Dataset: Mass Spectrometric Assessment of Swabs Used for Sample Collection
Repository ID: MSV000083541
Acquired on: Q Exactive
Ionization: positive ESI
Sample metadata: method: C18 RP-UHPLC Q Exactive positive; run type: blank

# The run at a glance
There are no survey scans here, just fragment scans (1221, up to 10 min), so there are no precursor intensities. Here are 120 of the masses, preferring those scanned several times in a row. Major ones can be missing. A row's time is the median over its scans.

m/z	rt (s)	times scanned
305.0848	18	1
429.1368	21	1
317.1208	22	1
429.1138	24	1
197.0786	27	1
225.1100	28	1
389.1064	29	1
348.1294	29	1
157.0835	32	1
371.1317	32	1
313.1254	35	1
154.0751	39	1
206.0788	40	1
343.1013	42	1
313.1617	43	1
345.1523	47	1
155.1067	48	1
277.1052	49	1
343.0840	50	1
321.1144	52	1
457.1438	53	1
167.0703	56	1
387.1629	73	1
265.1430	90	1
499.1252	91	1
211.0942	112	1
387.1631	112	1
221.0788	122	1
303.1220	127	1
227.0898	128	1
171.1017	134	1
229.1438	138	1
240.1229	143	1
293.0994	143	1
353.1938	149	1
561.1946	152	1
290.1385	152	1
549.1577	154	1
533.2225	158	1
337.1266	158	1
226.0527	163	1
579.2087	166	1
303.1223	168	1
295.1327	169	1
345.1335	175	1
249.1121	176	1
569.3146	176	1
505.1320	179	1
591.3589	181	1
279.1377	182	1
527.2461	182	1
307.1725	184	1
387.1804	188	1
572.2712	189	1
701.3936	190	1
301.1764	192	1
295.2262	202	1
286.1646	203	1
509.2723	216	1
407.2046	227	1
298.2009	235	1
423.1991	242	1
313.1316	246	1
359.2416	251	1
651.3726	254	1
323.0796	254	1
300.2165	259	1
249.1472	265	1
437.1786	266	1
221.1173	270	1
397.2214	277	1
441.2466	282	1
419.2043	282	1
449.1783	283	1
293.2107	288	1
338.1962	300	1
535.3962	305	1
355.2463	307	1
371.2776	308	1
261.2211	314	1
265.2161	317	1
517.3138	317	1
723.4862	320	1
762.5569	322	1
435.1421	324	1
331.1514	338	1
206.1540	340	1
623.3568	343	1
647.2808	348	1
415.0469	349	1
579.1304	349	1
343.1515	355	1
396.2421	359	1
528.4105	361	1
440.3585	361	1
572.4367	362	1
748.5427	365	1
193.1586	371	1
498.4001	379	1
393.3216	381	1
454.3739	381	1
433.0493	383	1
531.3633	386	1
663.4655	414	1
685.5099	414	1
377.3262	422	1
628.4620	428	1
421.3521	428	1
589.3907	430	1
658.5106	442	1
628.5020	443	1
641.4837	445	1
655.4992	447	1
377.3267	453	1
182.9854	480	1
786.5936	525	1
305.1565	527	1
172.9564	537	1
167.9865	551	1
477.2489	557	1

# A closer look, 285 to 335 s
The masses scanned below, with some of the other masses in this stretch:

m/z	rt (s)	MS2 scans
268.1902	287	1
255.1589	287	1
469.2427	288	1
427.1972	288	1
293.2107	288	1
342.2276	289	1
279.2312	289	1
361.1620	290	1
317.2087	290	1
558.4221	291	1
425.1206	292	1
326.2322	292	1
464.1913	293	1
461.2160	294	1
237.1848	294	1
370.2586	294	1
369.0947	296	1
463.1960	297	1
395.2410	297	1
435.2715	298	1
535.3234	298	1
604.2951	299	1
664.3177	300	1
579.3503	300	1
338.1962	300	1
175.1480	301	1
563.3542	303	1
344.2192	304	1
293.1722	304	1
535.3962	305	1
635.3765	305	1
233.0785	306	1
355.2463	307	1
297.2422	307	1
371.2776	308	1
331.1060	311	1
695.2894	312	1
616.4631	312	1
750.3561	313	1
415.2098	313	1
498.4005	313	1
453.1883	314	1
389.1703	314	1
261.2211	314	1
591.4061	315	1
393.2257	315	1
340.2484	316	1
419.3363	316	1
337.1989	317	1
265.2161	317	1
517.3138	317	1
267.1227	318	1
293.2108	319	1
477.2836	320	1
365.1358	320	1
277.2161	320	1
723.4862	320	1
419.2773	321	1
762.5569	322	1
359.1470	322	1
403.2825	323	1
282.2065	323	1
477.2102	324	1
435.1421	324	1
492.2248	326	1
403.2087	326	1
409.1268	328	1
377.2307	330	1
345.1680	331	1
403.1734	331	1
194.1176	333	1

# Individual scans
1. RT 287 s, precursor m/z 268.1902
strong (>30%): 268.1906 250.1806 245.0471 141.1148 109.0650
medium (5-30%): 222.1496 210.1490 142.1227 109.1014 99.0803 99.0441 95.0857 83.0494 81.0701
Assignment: Composition C15H26NO3+; not identified further.
Peaks:
  81.0701 = C6H9+
  83.0494 = C5H7O+
  95.0857 = C7H11+
  99.0441 = C5H7O2+
  99.0803 = C6H11O+
  109.0650 = C7H9O+
  109.1014 = C8H13+
  142.1227 = C8H16NO+
  210.1490 = C12H20NO2+
  222.1496 = C13H20NO2+
  250.1806 = C15H24NO2+
  268.1906 = C15H26NO3+ (precursor)

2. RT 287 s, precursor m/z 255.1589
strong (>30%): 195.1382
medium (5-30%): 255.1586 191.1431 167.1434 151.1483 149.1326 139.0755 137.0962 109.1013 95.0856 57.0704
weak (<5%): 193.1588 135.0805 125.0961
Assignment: Composition C14H23O4+; not identified further.
Peaks:
  57.0704 = C4H9+
  95.0856 = C7H11+
  109.1013 = C8H13+
  125.0961 = C8H13O+
  135.0805 = C9H11O+
  137.0962 = C9H13O+
  139.0755 = C8H11O2+
  149.1326 = C11H17+
  151.1483 = C11H19+
  167.1434 = C11H19O+
  191.1431 = C13H19O+
  193.1588 = C13H21O+
  195.1382 = C12H19O2+
  255.1586 = C14H23O4+ (precursor)

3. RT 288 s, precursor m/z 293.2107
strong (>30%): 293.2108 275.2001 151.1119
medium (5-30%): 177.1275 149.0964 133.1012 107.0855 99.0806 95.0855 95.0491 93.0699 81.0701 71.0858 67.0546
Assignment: Composition C18H29O3+; not identified further.
Peaks:
  67.0546 = C5H7+
  71.0858 = C5H11+
  81.0701 = C6H9+
  93.0699 = C7H9+
  95.0491 = C6H7O+
  95.0855 = C7H11+
  99.0806 = C6H11O+
  107.0855 = C8H11+
  133.1012 = C10H13+
  149.0964 = C10H13O+
  151.1119 = C10H15O+
  177.1275 = C12H17O+
  275.2001 = C18H27O2+
  293.2108 = C18H29O3+ (precursor)

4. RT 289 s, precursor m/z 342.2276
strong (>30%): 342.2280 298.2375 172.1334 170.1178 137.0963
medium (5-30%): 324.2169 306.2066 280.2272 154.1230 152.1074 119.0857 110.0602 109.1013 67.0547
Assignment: Composition C18H32NO5+; not identified further.
Peaks:
  67.0547 = C5H7+
  109.1013 = C8H13+
  110.0602 = C6H8NO+
  119.0857 = C9H11+
  137.0963 = C9H13O+
  152.1074 = C9H14NO+
  154.1230 = C9H16NO+
  170.1178 = C9H16NO2+
  172.1334 = C9H18NO2+
  280.2272 = C17H30NO2+
  298.2375 = C17H32NO3+
  306.2066 = C18H28NO3+
  324.2169 = C18H30NO4+
  342.2280 = C18H32NO5+ (precursor)

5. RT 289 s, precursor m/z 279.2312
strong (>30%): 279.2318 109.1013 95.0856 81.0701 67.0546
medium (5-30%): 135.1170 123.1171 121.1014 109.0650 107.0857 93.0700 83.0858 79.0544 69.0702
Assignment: Composition C18H31O2+; not identified further. Class: Fatty Acyls.
Peaks:
  67.0546 = C5H7+
  69.0702 = C5H9+
  79.0544 = C6H7+
  81.0701 = C6H9+
  83.0858 = C6H11+
  93.0700 = C7H9+
  95.0856 = C7H11+
  107.0857 = C8H11+
  109.0650 = C7H9O+
  109.1013 = C8H13+
  121.1014 = C9H13+
  123.1171 = C9H15+
  135.1170 = C10H15+
  279.2318 = C18H31O2+ (precursor)

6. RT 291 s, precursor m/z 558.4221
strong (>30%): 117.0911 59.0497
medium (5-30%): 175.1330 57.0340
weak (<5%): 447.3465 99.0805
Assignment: Best structure, with high confidence: PPG (9), CC(O)COC(C)COC(C)COC(C)COC(C)COC(C)COC(C)COC(C)COC(C)CO (C27H56O10, [M+NH4]+).
Peaks:
  57.0340 = C3H5O+
  59.0497 = C3H7O+
  117.0911 = C6H13O2+
  175.1330 = C9H19O3+
Ranked candidates for C27H56O10 [M+NH4]+:
  PPG (9), CC(O)COC(C)COC(C)COC(C)COC(C)COC(C)COC(C)COC(C)COC(C)CO (0.97)
  none of these (0.03)

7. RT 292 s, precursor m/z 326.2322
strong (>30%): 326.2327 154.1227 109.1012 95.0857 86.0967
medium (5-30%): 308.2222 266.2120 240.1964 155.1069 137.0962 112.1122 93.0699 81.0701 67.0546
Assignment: Composition C18H32NO4+; not identified further.
Peaks:
  67.0546 = C5H7+
  81.0701 = C6H9+
  86.0967 = C5H12N+
  93.0699 = C7H9+
  95.0857 = C7H11+
  109.1012 = C8H13+
  112.1122 = C7H14N+
  137.0962 = C9H13O+
  154.1227 = C9H16NO+
  155.1069 = C9H15O2+
  240.1964 = C14H26NO2+
  266.2120 = C16H28NO2+
  308.2222 = C18H30NO3+
  326.2327 = C18H32NO4+ (precursor)

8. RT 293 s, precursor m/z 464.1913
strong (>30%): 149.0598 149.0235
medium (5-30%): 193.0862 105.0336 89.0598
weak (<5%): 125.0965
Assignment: Likely formula C23H26O9 ([M+NH4]+, ion C23H30NO9+).
Peaks:
  89.0598 = C4H9O2+
  105.0336 = C7H5O+
  125.0965 = C8H13O+
  149.0235 = C8H5O3+
  149.0598 = C9H9O2+
  193.0862 = C11H13O3+
Ranked candidates for C23H26O9 [M+NH4]+:
  O=C(OCCOCCOC(=O)c1ccccc1C(=O)OCCOCCO)c1ccccc1 (in silico) (0.23)
  none of these (0.77)

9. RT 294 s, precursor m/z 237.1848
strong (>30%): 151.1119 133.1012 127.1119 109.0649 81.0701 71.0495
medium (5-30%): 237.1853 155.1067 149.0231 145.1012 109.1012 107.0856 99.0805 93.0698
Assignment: Composition C15H25O2+; not identified further.
Peaks:
  71.0495 = C4H7O+
  81.0701 = C6H9+
  93.0698 = C7H9+
  99.0805 = C6H11O+
  107.0856 = C8H11+
  109.0649 = C7H9O+
  109.1012 = C8H13+
  127.1119 = C8H15O+
  133.1012 = C10H13+
  151.1119 = C10H15O+
  155.1067 = C9H15O2+
  237.1853 = C15H25O2+ (precursor)

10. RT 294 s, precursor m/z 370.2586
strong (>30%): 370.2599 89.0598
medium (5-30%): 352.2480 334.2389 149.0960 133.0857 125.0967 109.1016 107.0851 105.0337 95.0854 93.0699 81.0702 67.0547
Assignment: Composition C20H36NO5+; not identified further.
Peaks:
  67.0547 = C5H7+
  81.0702 = C6H9+
  93.0699 = C7H9+
  95.0854 = C7H11+
  105.0337 = C7H5O+
  107.0851 = C8H11+
  109.1016 = C8H13+
  125.0967 = C8H13O+
  149.0960 = C10H13O+
  334.2389 = C20H32NO3+
  352.2480 = C20H34NO4+
  370.2599 = C20H36NO5+ (precursor)

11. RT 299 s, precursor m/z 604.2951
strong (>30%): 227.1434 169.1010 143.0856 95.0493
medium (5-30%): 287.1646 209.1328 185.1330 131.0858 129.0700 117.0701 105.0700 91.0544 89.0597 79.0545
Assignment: Likely formula C28H42O13 ([M+NH4]+, ion C28H46NO13+).
Peaks:
  79.0545 = C6H7+
  89.0597 = C4H9O2+
  91.0544 = C7H7+
  95.0493 = C6H7O+
  105.0700 = C8H9+
  117.0701 = C9H9+
  129.0700 = C10H9+
  131.0858 = C10H11+
  143.0856 = C11H11+
  169.1010 = C13H13+
  185.1330 = C14H17+
  209.1328 = C16H17+
  227.1434 = C16H19O+
  287.1646 = C18H23O3+

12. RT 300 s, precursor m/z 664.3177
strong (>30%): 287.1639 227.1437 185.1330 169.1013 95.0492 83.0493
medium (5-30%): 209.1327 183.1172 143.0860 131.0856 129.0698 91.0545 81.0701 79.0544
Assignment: Likely formula C30H46O15 ([M+NH4]+, ion C30H50NO15+).
Peaks:
  79.0544 = C6H7+
  81.0701 = C6H9+
  83.0493 = C5H7O+
  91.0545 = C7H7+
  95.0492 = C6H7O+
  129.0698 = C10H9+
  131.0856 = C10H11+
  143.0860 = C11H11+
  169.1013 = C13H13+
  183.1172 = C14H15+
  185.1330 = C14H17+
  209.1327 = C16H17+
  227.1437 = C16H19O+
  287.1639 = C18H23O3+

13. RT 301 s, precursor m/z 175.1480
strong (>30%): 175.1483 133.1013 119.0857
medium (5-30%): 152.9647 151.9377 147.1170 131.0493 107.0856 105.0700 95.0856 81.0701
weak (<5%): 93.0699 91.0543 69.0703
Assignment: Composition C13H19+; not identified further.
Peaks:
  69.0703 = C5H9+
  81.0701 = C6H9+
  91.0543 = C7H7+
  93.0699 = C7H9+
  95.0856 = C7H11+
  105.0700 = C8H9+
  107.0856 = C8H11+
  119.0857 = C9H11+
  133.1013 = C10H13+
  147.1170 = C11H15+
  175.1483 = C13H19+ (precursor)
Ranked candidates for C13H20O [M+H-H2O]+:
  2,5,5-trimethyl-1,3,6,7-tetrahydronaphthalen-2-ol, CC1(O)CC=C2C(=CCCC2(C)C)C1 (0.12)
  CC1=CC2=CC(O)CC(C)(C)C2CC1 (in silico) (0.03)
  none of these (0.85)

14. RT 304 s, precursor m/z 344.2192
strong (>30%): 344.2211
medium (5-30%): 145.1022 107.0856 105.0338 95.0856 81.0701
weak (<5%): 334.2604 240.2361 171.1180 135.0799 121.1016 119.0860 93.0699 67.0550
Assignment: Likely formula C19H31NO3 ([M+Na]+, ion C19H31NNaO3+). This ion alone may not settle the call.
Peaks:
  67.0550 = C5H7+
  81.0701 = C6H9+
  93.0699 = C7H9+
  95.0856 = C7H11+
  105.0338 = C7H5O+
  107.0856 = C8H11+
  119.0860 = C9H11+
  121.1016 = C9H13+
  135.0799 = C9H11O+
  145.1022 = C11H13+
  171.1180 = C13H15+
  344.2211 = C19H31NNaO3+ (precursor)

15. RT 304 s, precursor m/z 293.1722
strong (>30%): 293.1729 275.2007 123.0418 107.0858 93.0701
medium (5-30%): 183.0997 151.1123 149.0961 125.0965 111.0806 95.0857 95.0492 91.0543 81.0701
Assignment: Composition C15H26NaO4+; not identified further. This ion alone may not settle the call.
Peaks:
  81.0701 = C6H9+
  91.0543 = C7H7+
  93.0701 = C7H9+
  95.0492 = C6H7O+
  95.0857 = C7H11+
  107.0858 = C8H11+
  111.0806 = C7H11O+
  123.0418 = C5H8NaO2+
  125.0965 = C8H13O+
  149.0961 = C10H13O+
  151.1123 = C10H15O+
  183.0997 = C8H16NaO3+
  293.1729 = C15H26NaO4+ (precursor)

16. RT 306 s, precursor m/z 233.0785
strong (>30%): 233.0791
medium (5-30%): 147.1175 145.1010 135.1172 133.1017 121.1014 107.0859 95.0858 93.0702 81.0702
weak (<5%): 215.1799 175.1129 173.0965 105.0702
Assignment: Likely formula C11H14O4 ([M+Na]+, ion C11H14NaO4+).
Peaks:
  81.0702 = C6H9+
  93.0702 = C7H9+
  95.0858 = C7H11+
  105.0702 = C8H9+
  107.0859 = C8H11+
  121.1014 = C9H13+
  233.0791 = C11H14NaO4+ (precursor)

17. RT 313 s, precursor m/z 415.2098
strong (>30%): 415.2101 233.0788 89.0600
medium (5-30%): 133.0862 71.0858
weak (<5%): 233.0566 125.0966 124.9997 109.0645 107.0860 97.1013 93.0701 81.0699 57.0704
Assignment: Composition C22H32NaO6+; not identified further.
Peaks:
  57.0704 = C4H9+
  71.0858 = C5H11+
  81.0699 = C6H9+
  93.0701 = C7H9+
  97.1013 = C7H13+
  107.0860 = C8H11+
  109.0645 = C7H9O+
  125.0966 = C8H13O+
  233.0788 = C11H14NaO4+
  415.2101 = C22H32NaO6+ (precursor)

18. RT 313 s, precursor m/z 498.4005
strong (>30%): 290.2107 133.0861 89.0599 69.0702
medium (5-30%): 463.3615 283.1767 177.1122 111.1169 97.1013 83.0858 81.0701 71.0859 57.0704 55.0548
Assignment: Likely formula C25H52O8 ([M+NH4]+, ion C25H56NO8+).
Peaks:
  55.0548 = C4H7+
  57.0704 = C4H9+
  69.0702 = C5H9+
  71.0859 = C5H11+
  81.0701 = C6H9+
  83.0858 = C6H11+
  89.0599 = C4H9O2+
  97.1013 = C7H13+
  111.1169 = C8H15+
  133.0861 = C6H13O3+
  177.1122 = C8H17O4+
  283.1767 = C12H27O7+
  463.3615 = C25H51O7+
Ranked candidates for C25H52O8 [M+NH4]+:
  CCCCCCCCCCCC(O)COCCOCCOCCOCCOCCOCCO (in silico) (0.08)
  CCCCCCCCCCC(O)CCOCCOCCOCCOCCOCCOCCO (in silico) (0.05)
  none of these (0.87)

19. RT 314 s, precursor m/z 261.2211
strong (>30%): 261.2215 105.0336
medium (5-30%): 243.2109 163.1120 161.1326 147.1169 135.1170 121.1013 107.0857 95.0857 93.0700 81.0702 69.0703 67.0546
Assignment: Composition C18H29O+; not identified further.
Peaks:
  67.0546 = C5H7+
  69.0703 = C5H9+
  81.0702 = C6H9+
  93.0700 = C7H9+
  95.0857 = C7H11+
  105.0336 = C7H5O+
  107.0857 = C8H11+
  121.1013 = C9H13+
  135.1170 = C10H15+
  147.1169 = C11H15+
  161.1326 = C12H17+
  163.1120 = C11H15O+
  243.2109 = C18H27+
  261.2215 = C18H29O+ (precursor)

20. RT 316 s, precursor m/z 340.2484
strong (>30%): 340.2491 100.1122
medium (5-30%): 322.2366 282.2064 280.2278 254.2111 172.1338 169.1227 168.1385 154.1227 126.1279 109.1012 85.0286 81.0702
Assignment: Composition C19H34NO4+; not identified further.
Peaks:
  81.0702 = C6H9+
  85.0286 = C4H5O2+
  100.1122 = C6H14N+
  109.1012 = C8H13+
  126.1279 = C8H16N+
  154.1227 = C9H16NO+
  168.1385 = C10H18NO+
  169.1227 = C10H17O2+
  172.1338 = C9H18NO2+
  254.2111 = C15H28NO2+
  280.2278 = C17H30NO2+
  282.2064 = C16H28NO3+
  322.2366 = C19H32NO3+
  340.2491 = C19H34NO4+ (precursor)

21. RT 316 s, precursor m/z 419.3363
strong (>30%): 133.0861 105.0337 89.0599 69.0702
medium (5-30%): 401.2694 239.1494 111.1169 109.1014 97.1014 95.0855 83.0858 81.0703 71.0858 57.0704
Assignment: Tentative composition C23H47O6+.
Peaks:
  57.0704 = C4H9+
  69.0702 = C5H9+
  71.0858 = C5H11+
  81.0703 = C6H9+
  83.0858 = C6H11+
  95.0855 = C7H11+
  97.1014 = C7H13+
  105.0337 = C7H5O+
  109.1014 = C8H13+
  111.1169 = C8H15+
  239.1494 = C10H23O6+

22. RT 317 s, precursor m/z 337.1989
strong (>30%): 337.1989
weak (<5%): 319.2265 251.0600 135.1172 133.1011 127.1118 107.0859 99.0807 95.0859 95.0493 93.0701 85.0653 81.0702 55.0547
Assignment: Tentative composition C17H30NaO5+. This ion alone may not settle the call.
Peaks:
  55.0547 = C4H7+
  81.0702 = C6H9+
  85.0653 = C5H9O+
  93.0701 = C7H9+
  95.0493 = C6H7O+
  95.0859 = C7H11+
  99.0807 = C6H11O+
  107.0859 = C8H11+
  127.1118 = C8H15O+
  133.1011 = C10H13+
  135.1172 = C10H15+
  337.1989 = C17H30NaO5+ (precursor)

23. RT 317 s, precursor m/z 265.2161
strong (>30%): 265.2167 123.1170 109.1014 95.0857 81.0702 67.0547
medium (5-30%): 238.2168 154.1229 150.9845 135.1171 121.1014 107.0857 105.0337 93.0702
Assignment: Composition C17H29O2+; not identified further.
Peaks:
  67.0547 = C5H7+
  81.0702 = C6H9+
  93.0702 = C7H9+
  95.0857 = C7H11+
  105.0337 = C7H5O+
  107.0857 = C8H11+
  109.1014 = C8H13+
  121.1014 = C9H13+
  123.1170 = C9H15+
  135.1171 = C10H15+
  265.2167 = C17H29O2+ (precursor)

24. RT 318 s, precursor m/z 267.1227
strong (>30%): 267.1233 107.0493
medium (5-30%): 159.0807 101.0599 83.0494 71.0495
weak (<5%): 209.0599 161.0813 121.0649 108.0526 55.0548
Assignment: Level 3: related to the [M+H-H2O]+ ion of Phomopsolid B, CC=C(C)C(=O)OC1C=CC(=O)OC1C=CC(O)C(C)O, with -C (-12.0000 Da). 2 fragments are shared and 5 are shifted. Ion formula C14H19O5+. The scaffold is a hypothesis.
Peaks:
  55.0548 = C4H7+
  71.0495 = C4H7O+
  83.0494 = C5H7O+
  101.0599 = C5H9O2+
  107.0493 = C7H7O+
  121.0649 = C8H9O+
  267.1233 = C14H19O5+ (precursor)

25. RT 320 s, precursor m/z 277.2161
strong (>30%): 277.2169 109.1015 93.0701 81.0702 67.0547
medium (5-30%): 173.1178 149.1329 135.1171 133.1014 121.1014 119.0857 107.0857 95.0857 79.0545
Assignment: Composition C18H29O2+; not identified further.
Peaks:
  67.0547 = C5H7+
  79.0545 = C6H7+
  81.0702 = C6H9+
  93.0701 = C7H9+
  95.0857 = C7H11+
  107.0857 = C8H11+
  109.1015 = C8H13+
  119.0857 = C9H11+
  121.1014 = C9H13+
  133.1014 = C10H13+
  135.1171 = C10H15+
  149.1329 = C11H17+
  277.2169 = C18H29O2+ (precursor)

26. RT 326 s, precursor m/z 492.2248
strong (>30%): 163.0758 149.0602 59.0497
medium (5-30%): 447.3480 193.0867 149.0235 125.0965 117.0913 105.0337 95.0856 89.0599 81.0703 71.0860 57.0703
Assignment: Likely formula C25H30O9 ([M+NH4]+, ion C25H34NO9+).
Peaks:
  57.0703 = C4H9+
  59.0497 = C3H7O+
  71.0860 = C5H11+
  81.0703 = C6H9+
  89.0599 = C4H9O2+
  95.0856 = C7H11+
  105.0337 = C7H5O+
  117.0913 = C6H13O2+
  125.0965 = C8H13O+
  149.0235 = C8H5O3+
  149.0602 = C9H9O2+
  163.0758 = C10H11O2+
  193.0867 = C11H13O3+

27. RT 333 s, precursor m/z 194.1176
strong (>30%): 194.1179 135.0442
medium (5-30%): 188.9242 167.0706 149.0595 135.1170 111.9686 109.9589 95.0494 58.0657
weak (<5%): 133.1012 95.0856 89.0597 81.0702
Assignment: Composition C11H16NO2+; not identified further.
Peaks:
  58.0657 = C3H8N+
  81.0702 = C6H9+
  95.0494 = C6H7O+
  95.0856 = C7H11+
  133.1012 = C10H13+
  135.0442 = C8H7O2+
  135.1170 = C10H15+
  149.0595 = C9H9O2+
  194.1179 = C11H16NO2+ (precursor)

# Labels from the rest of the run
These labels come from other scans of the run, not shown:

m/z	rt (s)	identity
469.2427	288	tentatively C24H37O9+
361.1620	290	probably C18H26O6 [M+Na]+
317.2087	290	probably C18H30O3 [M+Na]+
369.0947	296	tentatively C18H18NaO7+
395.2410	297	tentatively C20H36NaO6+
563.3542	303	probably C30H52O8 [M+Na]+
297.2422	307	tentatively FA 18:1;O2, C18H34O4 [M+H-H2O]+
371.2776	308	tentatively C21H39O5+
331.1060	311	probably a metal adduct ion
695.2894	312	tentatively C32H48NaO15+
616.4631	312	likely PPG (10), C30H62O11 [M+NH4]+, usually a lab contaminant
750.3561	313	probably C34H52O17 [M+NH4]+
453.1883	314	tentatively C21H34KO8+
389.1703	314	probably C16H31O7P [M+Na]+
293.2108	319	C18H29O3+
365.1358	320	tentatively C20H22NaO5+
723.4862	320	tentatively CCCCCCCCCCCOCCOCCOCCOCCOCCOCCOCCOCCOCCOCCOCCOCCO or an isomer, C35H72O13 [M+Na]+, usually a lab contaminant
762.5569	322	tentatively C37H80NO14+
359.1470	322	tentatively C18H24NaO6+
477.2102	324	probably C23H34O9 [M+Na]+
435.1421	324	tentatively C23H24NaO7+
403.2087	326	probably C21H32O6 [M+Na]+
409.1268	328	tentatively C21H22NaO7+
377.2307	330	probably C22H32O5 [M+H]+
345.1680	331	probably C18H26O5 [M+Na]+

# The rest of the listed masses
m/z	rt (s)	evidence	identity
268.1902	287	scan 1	C15H26NO3+
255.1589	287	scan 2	C14H23O4+
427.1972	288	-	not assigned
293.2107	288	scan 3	C18H29O3+
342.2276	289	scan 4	C18H32NO5+
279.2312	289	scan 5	C18H31O2+
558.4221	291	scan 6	PPG (9), C27H56O10 [M+NH4]+, usually a lab contaminant
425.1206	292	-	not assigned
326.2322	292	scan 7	C18H32NO4+
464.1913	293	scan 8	probably C23H26O9 [M+NH4]+
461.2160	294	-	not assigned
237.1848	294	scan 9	C15H25O2+
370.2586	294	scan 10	C20H36NO5+
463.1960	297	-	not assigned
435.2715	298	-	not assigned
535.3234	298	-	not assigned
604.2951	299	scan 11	probably C28H42O13 [M+NH4]+
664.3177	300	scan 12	probably C30H46O15 [M+NH4]+
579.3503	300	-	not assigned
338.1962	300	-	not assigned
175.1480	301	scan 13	C13H19+
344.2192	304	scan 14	probably C19H31NO3 [M+Na]+
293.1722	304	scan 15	probably C15H26NaO4+
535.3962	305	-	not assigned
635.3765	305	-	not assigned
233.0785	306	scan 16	probably C11H14O4 [M+Na]+
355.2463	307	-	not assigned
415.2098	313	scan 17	C22H32NaO6+
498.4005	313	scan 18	probably C25H52O8 [M+NH4]+
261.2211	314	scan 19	C18H29O+
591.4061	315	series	likely a PEG-type polymer or detergent, one of a series 44.026 Da apart in neutral mass
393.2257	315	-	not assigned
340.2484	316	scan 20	C19H34NO4+
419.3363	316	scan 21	tentatively C23H47O6+
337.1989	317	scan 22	tentatively C17H30NaO5+
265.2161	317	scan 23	C17H29O2+
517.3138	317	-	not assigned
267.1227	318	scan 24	C14H19O5+
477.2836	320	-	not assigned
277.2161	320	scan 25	C18H29O2+
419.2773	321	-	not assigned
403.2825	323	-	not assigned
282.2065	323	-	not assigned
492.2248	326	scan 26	probably C25H30O9 [M+NH4]+
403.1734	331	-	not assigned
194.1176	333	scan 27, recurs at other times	C11H16NO2+ (perhaps background, or a peak's tail)